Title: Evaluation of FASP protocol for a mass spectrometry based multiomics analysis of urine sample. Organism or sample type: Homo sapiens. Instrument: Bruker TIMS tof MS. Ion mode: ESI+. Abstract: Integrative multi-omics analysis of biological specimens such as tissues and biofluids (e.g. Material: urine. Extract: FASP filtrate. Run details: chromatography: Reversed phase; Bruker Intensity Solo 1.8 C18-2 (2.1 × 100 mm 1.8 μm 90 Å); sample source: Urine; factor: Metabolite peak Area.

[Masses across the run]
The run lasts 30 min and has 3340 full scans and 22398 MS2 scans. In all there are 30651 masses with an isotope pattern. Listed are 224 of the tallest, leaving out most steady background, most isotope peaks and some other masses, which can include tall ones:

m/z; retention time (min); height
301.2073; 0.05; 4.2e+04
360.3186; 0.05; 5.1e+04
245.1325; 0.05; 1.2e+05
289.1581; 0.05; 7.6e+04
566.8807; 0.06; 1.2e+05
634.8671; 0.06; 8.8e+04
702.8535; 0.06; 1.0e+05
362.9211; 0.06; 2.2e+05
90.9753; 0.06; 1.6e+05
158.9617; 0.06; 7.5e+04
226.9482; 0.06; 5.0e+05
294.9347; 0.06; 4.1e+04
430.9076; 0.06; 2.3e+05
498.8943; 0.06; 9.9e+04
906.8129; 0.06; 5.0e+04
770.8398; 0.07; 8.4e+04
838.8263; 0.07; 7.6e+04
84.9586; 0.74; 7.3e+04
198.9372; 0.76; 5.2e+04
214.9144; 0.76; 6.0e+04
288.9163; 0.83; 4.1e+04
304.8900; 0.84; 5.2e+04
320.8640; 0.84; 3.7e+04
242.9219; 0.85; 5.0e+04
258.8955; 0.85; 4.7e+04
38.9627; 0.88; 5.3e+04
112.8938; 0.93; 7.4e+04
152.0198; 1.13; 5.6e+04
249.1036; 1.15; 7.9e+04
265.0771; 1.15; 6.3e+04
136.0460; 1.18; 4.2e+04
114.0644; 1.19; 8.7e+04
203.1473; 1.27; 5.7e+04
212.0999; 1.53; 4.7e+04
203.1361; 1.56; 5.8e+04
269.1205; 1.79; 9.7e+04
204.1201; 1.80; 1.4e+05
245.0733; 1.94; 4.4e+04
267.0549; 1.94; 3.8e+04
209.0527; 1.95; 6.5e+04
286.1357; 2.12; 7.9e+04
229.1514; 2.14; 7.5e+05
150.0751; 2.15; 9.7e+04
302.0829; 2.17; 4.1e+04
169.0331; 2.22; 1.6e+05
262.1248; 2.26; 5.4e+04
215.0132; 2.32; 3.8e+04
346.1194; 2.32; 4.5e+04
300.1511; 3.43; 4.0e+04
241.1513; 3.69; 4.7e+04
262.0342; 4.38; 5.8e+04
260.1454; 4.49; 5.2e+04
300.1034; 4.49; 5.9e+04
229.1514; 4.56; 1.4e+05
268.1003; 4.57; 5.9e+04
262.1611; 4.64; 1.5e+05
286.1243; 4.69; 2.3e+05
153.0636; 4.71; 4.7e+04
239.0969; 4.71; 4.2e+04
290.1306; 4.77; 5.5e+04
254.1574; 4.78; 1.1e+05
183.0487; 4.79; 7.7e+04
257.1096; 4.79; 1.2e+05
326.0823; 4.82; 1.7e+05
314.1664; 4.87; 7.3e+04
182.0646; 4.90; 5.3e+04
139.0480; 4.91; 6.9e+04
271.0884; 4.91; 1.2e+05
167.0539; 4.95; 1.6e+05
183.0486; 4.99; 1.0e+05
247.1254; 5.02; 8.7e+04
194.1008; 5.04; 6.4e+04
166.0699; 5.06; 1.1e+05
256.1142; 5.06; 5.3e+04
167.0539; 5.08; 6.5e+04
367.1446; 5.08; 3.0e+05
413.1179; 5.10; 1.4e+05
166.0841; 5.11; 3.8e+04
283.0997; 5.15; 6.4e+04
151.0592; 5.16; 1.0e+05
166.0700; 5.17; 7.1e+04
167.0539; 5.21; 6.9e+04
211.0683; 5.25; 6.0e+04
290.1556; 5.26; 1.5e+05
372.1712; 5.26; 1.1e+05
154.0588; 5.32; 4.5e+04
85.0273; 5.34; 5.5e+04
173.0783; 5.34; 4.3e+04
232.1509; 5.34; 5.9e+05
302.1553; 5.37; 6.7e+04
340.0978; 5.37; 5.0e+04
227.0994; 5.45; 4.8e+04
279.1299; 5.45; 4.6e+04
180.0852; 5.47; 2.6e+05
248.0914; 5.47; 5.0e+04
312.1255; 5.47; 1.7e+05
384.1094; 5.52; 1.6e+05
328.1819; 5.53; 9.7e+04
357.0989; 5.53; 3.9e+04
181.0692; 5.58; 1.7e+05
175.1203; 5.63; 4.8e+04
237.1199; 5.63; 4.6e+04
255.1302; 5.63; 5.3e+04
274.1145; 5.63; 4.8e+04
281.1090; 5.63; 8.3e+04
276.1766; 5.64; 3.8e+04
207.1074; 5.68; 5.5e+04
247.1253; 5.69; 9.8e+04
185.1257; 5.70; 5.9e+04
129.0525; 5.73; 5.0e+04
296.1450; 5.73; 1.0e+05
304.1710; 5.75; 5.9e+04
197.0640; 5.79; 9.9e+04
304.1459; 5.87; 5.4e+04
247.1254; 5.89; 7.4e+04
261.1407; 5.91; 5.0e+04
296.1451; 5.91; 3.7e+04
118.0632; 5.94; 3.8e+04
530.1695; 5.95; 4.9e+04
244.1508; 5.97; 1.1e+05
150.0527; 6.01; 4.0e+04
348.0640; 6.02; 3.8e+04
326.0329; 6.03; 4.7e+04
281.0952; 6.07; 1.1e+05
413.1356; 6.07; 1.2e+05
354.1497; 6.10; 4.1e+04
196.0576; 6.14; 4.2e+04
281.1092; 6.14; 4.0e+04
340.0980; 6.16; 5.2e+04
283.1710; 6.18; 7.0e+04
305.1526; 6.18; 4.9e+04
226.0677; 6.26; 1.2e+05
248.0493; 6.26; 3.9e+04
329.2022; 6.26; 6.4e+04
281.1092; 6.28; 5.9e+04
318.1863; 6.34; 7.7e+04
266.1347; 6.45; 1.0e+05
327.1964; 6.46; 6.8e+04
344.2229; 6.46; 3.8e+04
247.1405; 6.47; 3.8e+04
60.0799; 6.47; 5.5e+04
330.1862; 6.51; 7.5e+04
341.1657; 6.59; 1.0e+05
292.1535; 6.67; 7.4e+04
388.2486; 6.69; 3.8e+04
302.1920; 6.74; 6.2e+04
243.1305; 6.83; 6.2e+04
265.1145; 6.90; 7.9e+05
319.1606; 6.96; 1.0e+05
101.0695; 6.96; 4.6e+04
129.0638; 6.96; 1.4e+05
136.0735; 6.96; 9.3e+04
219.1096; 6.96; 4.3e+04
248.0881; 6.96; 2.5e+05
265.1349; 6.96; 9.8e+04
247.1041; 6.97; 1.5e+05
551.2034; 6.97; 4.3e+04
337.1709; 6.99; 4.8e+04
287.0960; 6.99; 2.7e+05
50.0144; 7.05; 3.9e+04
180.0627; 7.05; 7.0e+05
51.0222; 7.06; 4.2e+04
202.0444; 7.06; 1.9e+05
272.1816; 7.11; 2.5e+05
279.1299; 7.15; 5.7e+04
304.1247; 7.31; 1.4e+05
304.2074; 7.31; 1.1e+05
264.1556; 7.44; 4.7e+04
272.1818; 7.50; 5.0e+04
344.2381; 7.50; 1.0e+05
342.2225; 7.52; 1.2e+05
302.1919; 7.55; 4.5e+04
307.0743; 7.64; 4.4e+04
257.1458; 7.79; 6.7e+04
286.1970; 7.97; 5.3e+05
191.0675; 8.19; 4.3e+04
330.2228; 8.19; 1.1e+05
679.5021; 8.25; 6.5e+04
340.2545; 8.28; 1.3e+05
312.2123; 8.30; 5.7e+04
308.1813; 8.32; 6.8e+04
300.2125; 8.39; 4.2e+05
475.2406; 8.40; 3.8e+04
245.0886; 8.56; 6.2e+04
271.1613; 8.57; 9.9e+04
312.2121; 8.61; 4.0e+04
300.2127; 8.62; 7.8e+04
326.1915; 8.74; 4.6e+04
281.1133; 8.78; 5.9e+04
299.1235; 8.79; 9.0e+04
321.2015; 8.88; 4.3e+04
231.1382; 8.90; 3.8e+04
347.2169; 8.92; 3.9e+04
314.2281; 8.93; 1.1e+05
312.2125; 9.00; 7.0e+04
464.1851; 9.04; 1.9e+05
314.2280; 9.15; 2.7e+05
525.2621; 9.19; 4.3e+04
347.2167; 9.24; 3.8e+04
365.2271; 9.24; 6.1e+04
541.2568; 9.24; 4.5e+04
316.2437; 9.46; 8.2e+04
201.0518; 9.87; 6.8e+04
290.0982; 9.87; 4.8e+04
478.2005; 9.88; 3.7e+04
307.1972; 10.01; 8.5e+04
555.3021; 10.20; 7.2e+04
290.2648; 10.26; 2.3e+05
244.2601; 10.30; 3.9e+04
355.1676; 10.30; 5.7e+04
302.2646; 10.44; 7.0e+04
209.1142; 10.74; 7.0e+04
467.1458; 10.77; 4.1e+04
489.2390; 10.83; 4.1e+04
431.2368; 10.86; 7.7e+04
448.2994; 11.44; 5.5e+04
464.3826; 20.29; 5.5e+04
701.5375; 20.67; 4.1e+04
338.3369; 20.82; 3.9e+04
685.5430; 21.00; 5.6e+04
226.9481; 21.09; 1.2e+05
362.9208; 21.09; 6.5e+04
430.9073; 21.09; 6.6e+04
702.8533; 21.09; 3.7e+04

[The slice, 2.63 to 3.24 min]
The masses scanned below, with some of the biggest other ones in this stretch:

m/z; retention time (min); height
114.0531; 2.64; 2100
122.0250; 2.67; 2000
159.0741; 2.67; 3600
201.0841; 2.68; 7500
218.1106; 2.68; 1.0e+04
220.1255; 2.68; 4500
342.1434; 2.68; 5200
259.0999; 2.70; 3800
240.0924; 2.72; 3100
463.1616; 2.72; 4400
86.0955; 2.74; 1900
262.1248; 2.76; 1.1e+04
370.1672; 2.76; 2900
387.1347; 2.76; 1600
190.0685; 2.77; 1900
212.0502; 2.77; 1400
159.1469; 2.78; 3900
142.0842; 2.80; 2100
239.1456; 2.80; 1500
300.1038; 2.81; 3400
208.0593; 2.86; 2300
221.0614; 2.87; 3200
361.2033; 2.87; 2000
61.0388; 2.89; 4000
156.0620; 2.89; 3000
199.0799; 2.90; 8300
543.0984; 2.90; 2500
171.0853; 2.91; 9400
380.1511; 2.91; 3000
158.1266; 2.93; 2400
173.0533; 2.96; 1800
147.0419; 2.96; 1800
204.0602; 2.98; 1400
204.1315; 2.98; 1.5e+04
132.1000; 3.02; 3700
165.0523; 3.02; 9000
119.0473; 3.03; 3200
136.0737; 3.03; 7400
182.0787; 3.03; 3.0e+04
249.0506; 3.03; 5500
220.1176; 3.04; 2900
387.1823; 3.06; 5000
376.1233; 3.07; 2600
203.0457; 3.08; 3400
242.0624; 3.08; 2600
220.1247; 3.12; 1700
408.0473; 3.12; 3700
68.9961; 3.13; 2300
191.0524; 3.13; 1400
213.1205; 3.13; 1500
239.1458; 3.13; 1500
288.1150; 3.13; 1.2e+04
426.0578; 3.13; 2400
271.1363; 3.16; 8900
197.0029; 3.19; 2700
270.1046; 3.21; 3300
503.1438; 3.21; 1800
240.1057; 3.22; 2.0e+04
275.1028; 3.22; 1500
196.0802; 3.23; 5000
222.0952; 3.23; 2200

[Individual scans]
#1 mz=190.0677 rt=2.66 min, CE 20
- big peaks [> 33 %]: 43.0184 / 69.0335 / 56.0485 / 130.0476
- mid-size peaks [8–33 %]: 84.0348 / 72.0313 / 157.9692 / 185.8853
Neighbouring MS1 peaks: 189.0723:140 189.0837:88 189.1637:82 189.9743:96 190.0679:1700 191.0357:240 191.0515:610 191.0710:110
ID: Tentative composition C7H12NO5+. A better scan would help confirm this. Confidence 0.88.

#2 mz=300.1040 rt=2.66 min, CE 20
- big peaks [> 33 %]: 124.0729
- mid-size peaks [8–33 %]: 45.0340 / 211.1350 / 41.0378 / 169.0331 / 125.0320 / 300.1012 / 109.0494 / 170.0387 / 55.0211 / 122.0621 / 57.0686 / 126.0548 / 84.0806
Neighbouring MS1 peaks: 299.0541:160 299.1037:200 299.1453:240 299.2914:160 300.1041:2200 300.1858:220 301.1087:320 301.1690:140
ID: Tentative composition C13H18NO7+. A better scan would help confirm this. Some main peaks are unassigned, so the spectrum may be mixed.

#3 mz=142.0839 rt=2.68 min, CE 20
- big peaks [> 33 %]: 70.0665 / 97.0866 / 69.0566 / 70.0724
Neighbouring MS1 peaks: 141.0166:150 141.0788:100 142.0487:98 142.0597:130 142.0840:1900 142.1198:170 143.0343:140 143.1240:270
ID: Tentative composition C7H12NO2+. A better scan would help confirm this. Confidence 0.71.

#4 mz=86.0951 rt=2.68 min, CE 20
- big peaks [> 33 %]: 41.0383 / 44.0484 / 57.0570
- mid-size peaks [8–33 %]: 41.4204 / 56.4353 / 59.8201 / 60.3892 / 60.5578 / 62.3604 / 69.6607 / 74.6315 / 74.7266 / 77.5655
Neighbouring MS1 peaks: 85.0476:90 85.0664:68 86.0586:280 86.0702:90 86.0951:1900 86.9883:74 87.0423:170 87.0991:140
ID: Ion formula C5H12N+; adduct and structure open. A better scan would help confirm this. Confidence 0.97.
Structure candidates for C5H11N [M+H]+, most likely first:
  1-propylaziridine, CCCN1CC1 (0.07)
  Cyclopentylamine, NC1CCCC1 (0.03)
  none of these (0.90)

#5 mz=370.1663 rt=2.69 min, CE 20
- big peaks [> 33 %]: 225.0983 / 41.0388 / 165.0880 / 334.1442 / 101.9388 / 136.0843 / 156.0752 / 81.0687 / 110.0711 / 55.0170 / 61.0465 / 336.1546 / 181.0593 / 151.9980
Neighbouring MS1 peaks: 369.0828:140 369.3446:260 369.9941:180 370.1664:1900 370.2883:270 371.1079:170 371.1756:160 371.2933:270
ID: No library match. Formula: undetermined. Precursor loses 2 H2O to 334.1442. By mass alone: 55.0170 C3H3O+, 41.0388 C3H5+.

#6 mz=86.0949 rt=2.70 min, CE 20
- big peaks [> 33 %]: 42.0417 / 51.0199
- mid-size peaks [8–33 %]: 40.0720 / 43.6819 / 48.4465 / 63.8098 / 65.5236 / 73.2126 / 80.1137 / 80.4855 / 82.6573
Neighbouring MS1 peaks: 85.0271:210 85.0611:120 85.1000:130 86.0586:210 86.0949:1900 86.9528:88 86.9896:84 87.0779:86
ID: Ion formula C5H12N+; adduct and structure open. A better scan would help confirm this. Some main peaks are unassigned, so the spectrum may be mixed.

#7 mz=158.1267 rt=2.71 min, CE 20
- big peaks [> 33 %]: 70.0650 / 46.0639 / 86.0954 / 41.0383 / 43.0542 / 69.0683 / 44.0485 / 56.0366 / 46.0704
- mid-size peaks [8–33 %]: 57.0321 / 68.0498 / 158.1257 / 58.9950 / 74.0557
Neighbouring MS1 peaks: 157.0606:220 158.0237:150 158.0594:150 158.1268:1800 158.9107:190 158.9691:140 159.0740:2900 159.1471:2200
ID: Ion formula C7H16N3O+; adduct and structure open. A better scan would help confirm this. Confidence 0.91.

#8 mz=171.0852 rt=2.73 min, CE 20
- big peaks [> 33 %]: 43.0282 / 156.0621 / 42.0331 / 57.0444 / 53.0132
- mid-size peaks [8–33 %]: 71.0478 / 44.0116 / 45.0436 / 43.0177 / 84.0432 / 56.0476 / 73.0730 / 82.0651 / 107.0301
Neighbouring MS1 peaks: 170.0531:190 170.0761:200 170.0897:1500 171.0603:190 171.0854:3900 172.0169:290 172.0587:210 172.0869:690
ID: Ion formula C6H11N4O2+; adduct and structure open. Confidence 1.00.

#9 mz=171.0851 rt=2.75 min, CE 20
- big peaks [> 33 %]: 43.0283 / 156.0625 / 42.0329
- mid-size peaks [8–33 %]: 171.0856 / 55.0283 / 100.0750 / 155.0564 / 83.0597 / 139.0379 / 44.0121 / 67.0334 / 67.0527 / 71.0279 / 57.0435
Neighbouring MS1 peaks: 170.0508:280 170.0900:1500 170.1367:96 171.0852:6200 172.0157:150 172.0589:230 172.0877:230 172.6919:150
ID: Ion formula C6H11N4O2+; adduct and structure open. Confidence 1.00. Class: Diazines.

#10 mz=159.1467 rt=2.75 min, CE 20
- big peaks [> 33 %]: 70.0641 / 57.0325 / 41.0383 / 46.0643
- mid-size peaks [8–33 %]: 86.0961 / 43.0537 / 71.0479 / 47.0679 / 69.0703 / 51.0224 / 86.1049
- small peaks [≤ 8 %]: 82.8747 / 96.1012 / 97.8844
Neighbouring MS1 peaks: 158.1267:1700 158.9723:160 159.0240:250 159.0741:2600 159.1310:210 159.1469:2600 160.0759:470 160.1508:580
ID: Ion C8H19N2O+, likely [M+H]+ of C8H18N2O; structure open. Confidence 0.90.

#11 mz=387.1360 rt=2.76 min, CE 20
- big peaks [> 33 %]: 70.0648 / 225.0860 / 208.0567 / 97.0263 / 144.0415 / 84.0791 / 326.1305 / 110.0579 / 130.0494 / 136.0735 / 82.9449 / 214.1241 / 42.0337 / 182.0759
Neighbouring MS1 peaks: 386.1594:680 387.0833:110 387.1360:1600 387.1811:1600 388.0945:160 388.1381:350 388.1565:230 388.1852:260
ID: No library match. Formula candidates: C16H23N2O9+ 0.18. Precursor loses C6H10O5 to 225.0860. By mass alone: 84.0791 C5H10N+, 70.0648 C4H8N+, 42.0337 C2H4N+. Possible markers: 84.0791 (lysine or pipecolate immonium), 70.0648 (proline immonium). The spectrum may be mixed.

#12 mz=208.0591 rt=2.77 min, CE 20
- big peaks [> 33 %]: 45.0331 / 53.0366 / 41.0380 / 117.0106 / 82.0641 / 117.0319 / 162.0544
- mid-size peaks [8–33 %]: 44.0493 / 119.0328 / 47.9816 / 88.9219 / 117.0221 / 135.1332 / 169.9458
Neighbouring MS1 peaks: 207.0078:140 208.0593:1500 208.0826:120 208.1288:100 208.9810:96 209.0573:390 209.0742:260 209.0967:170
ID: The ion is best explained as C10H10NO4+.

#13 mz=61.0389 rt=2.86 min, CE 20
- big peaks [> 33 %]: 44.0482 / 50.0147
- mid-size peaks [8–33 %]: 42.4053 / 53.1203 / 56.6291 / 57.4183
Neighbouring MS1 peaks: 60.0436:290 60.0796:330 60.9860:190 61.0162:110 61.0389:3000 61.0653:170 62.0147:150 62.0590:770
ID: Tentative composition CH5N2O+. A better scan would help confirm this. Some main peaks are unassigned, so the spectrum may be mixed.

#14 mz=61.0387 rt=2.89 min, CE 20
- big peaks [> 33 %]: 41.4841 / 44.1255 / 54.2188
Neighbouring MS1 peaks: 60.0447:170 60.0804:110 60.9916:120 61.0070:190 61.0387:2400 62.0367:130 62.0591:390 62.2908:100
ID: Tentative composition CH5N2O+. A better scan would help confirm this. Some main peaks are unassigned, so the spectrum may be mixed.

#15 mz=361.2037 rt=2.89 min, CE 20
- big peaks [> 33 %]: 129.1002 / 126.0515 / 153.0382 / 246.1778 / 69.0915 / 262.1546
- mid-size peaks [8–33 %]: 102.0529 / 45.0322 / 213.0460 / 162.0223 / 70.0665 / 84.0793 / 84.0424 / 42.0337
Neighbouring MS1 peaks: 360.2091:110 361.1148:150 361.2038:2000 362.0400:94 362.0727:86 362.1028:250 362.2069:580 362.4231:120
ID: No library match. Formula: undetermined. By mass alone: 102.0529 C4H8NO2+, 84.0793 C5H10N+, 70.0665 C4H8N+, 45.0322 C2H5O+, 42.0337 C2H4N+. Possible markers: 84.0793 (lysine or pipecolate immonium), 70.0665 (proline immonium).

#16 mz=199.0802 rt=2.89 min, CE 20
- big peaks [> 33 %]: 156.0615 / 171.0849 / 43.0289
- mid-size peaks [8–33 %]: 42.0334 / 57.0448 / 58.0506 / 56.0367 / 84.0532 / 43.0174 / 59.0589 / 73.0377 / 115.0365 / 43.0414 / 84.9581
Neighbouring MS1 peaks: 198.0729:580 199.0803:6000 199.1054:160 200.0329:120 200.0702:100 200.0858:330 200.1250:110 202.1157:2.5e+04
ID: Ion C7H11N4O3+, likely [M+H]+ of C7H10N4O3; structure open. Confidence 0.78.
Structure candidates for C7H10N4O3 [M+H]+, most likely first:
  N-(2-amino-4,6-dimethoxypyrimidin-5-yl)formamide, COc1nc(N)nc(OC)c1NC=O (0.07)
  6-Amino-5-formamido-1,3-dimethyluracil, Cn1c(N)c(NC=O)c(=O)n(C)c1=O (0.04)
  none of these (0.89)

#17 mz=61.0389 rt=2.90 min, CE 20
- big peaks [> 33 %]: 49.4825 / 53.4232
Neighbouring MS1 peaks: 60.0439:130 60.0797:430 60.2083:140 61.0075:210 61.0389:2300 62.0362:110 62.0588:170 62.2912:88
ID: Tentative composition CH5N2O+. A better scan would help confirm this.

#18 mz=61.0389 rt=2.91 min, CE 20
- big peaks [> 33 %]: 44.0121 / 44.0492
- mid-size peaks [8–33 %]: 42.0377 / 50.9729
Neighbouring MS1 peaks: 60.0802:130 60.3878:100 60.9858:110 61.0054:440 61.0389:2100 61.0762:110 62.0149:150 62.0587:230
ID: Tentatively Urea, NC(N)=O or a related isomer (CH4N2O, [M+H]+). Some main peaks are unassigned, so the spectrum may be mixed.

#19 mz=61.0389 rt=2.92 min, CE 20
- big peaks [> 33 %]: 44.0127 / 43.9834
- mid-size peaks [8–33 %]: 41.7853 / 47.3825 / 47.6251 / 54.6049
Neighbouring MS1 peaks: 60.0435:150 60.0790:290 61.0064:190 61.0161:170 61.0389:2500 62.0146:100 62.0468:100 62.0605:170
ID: Tentatively Urea, NC(N)=O or a related isomer (CH4N2O, [M+H]+).

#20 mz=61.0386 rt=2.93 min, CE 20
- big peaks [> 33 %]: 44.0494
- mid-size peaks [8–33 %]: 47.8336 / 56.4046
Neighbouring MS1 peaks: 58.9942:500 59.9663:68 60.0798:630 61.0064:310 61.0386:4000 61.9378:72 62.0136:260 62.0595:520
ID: Tentative composition CH5N2O+. A better scan would help confirm this.

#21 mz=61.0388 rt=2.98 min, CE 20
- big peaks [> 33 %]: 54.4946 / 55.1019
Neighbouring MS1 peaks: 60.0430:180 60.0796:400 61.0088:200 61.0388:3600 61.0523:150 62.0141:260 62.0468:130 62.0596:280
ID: Tentative composition CH5N2O+. A better scan would help confirm this.

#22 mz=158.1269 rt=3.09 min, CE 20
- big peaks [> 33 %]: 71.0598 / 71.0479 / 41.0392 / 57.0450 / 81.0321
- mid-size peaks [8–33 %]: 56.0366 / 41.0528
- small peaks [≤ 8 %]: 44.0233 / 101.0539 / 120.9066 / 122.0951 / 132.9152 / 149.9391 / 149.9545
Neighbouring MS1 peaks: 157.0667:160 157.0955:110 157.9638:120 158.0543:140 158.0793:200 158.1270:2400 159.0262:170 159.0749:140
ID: Tentative composition C7H16N3O+. A better scan would help confirm this. Confidence 0.87.

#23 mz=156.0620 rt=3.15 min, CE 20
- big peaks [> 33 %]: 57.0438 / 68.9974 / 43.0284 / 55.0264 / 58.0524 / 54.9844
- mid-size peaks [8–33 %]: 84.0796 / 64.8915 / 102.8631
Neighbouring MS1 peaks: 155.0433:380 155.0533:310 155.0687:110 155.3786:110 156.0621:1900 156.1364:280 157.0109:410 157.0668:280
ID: This mass peaks at the same time as that of scan 8, which has this ion among its fragments, so it may be a piece formed before the scan. From this scan alone: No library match. Formula: undetermined. By mass alone: 84.0796 C5H10N+. Possible markers: 84.0796 (lysine or pipecolate immonium).

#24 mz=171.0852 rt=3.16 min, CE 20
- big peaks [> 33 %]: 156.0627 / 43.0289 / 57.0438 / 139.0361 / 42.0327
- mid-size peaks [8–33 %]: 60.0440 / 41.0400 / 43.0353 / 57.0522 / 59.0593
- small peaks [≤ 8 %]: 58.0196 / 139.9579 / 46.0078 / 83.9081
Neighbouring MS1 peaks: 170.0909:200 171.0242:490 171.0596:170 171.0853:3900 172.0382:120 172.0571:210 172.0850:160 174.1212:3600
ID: Ion formula C6H11N4O2+; adduct and structure open. Confidence 0.97. Class: Diazines. A better scan would help confirm this.

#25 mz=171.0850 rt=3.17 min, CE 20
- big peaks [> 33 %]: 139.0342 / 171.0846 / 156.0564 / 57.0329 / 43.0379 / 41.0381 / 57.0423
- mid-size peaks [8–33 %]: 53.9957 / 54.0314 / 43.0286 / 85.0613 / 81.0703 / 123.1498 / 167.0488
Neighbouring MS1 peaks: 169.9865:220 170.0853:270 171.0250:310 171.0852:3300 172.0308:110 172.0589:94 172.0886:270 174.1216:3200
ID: Ion formula C6H11N4O2+; adduct and structure open. A better scan would help confirm this. Some main peaks are unassigned, so the spectrum may be mixed.

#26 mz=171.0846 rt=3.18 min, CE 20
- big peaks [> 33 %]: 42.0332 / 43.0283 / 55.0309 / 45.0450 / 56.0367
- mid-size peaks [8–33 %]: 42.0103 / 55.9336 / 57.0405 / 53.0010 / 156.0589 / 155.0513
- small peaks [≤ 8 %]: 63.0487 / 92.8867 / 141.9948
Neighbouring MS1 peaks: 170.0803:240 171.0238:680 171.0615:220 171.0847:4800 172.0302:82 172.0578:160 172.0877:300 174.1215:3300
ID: Ion formula C6H11N4O2+; adduct and structure open. A better scan would help confirm this. Confidence 0.98.

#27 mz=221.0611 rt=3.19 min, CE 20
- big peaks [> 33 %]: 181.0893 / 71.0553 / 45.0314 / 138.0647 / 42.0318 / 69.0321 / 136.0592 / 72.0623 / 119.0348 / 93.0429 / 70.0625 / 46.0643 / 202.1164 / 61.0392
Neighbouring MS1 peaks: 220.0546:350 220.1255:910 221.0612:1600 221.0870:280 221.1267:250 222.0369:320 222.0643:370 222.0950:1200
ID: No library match. Formula: undetermined. Precursor loses C6H8O6 to 45.0314. By mass alone: 46.0643 C2H8N+, 45.0314 C2H5O+, 42.0318 C2H4N+.

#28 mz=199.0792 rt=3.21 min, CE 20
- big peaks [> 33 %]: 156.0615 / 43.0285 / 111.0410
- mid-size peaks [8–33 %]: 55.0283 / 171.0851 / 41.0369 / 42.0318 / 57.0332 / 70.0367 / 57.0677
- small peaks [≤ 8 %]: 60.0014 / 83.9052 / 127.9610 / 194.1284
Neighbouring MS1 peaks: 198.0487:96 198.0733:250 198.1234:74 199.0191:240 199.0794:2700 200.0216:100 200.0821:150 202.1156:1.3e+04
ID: Ion C7H11N4O3+, likely [M+H]+ of C7H10N4O3; structure open. A better scan would help confirm this. Confidence 0.90.
Structure candidates for C7H10N4O3 [M+H]+, most likely first:
  N-(2-amino-4,6-dimethoxypyrimidin-5-yl)formamide, COc1nc(N)nc(OC)c1NC=O (0.09)
  6-Amino-5-(N-methylformylamino)-1-methyluracil, CN(C=O)c1c(N)n(C)c(=O)[nH]c1=O (0.03)
  none of these (0.88)

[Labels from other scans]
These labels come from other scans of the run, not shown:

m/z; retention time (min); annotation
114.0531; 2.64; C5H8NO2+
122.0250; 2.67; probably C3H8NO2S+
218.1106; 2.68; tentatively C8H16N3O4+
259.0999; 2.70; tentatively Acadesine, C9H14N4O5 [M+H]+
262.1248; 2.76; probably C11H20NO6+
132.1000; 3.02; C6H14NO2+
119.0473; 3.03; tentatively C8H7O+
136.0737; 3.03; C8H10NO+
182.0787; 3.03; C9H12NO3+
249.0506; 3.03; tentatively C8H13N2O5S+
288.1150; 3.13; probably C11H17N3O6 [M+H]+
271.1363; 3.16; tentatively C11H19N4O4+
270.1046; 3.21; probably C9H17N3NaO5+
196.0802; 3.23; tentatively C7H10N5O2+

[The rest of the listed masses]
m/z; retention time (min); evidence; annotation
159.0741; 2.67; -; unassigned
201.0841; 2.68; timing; probably [M+H-NH3]+ of the molecule that gives 218.1106 (tentatively C8H15N3O4)
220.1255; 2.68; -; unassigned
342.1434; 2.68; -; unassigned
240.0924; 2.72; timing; probably [M+Na]+ of the molecule that gives 218.1106 (tentatively C8H15N3O4)
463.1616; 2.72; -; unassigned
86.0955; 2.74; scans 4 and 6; probably C5H12N+
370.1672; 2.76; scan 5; unassigned
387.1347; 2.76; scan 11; unassigned
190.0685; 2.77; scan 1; tentatively C7H12NO5+
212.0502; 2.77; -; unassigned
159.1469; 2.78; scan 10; probably C8H18N2O [M+H]+
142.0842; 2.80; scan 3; tentatively C7H12NO2+
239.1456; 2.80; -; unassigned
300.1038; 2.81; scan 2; tentatively C13H18NO7+ (the spectrum may be mixed)
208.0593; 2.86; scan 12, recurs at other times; C10H10NO4+ (perhaps background, or a peak's tail)
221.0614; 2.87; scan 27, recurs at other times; unassigned (perhaps background, or a peak's tail)
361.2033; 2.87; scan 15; unassigned
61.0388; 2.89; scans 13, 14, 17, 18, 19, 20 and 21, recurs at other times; tentatively Urea or an isomer, CH4N2O [M+H]+ (the spectrum may be mixed) (perhaps background, or a peak's tail)
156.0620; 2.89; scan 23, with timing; probably an in-source fragment of the molecule that gives 171.0853 (C6H11N4O2+)
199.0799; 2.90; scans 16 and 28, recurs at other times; probably C7H10N4O3 [M+H]+ (perhaps background, or a peak's tail)
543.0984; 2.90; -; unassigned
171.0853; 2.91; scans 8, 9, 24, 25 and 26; C6H11N4O2+
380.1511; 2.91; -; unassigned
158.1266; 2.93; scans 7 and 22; probably C7H16N3O+
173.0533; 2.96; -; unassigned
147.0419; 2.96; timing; probably [M+H-H2O]+ of the molecule that gives 182.0787 (C9H8O3)
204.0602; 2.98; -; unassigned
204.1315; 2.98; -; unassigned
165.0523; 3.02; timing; probably [M+H]+ of the molecule that gives 182.0787 (C9H8O3)
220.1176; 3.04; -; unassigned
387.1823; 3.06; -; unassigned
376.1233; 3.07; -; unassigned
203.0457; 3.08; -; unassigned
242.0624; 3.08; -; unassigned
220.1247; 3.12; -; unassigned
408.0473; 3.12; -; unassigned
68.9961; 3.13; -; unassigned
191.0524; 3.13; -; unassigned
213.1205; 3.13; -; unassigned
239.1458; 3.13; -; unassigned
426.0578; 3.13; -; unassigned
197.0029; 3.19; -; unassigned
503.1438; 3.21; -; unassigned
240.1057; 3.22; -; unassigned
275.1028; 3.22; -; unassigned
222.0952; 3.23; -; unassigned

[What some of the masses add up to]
- At 2.68 min, 3 masses probably come from one molecule, C8H15N3O4: 218.1106 [M+H]+, 240.0924 [M+Na]+ and 201.0841 [M+H-NH3]+.
- At 3.03 min, 3 masses probably come from one molecule, C9H8O3: 182.0787 [M+NH4]+, 165.0523 [M+H]+ and 147.0419 [M+H-H2O]+.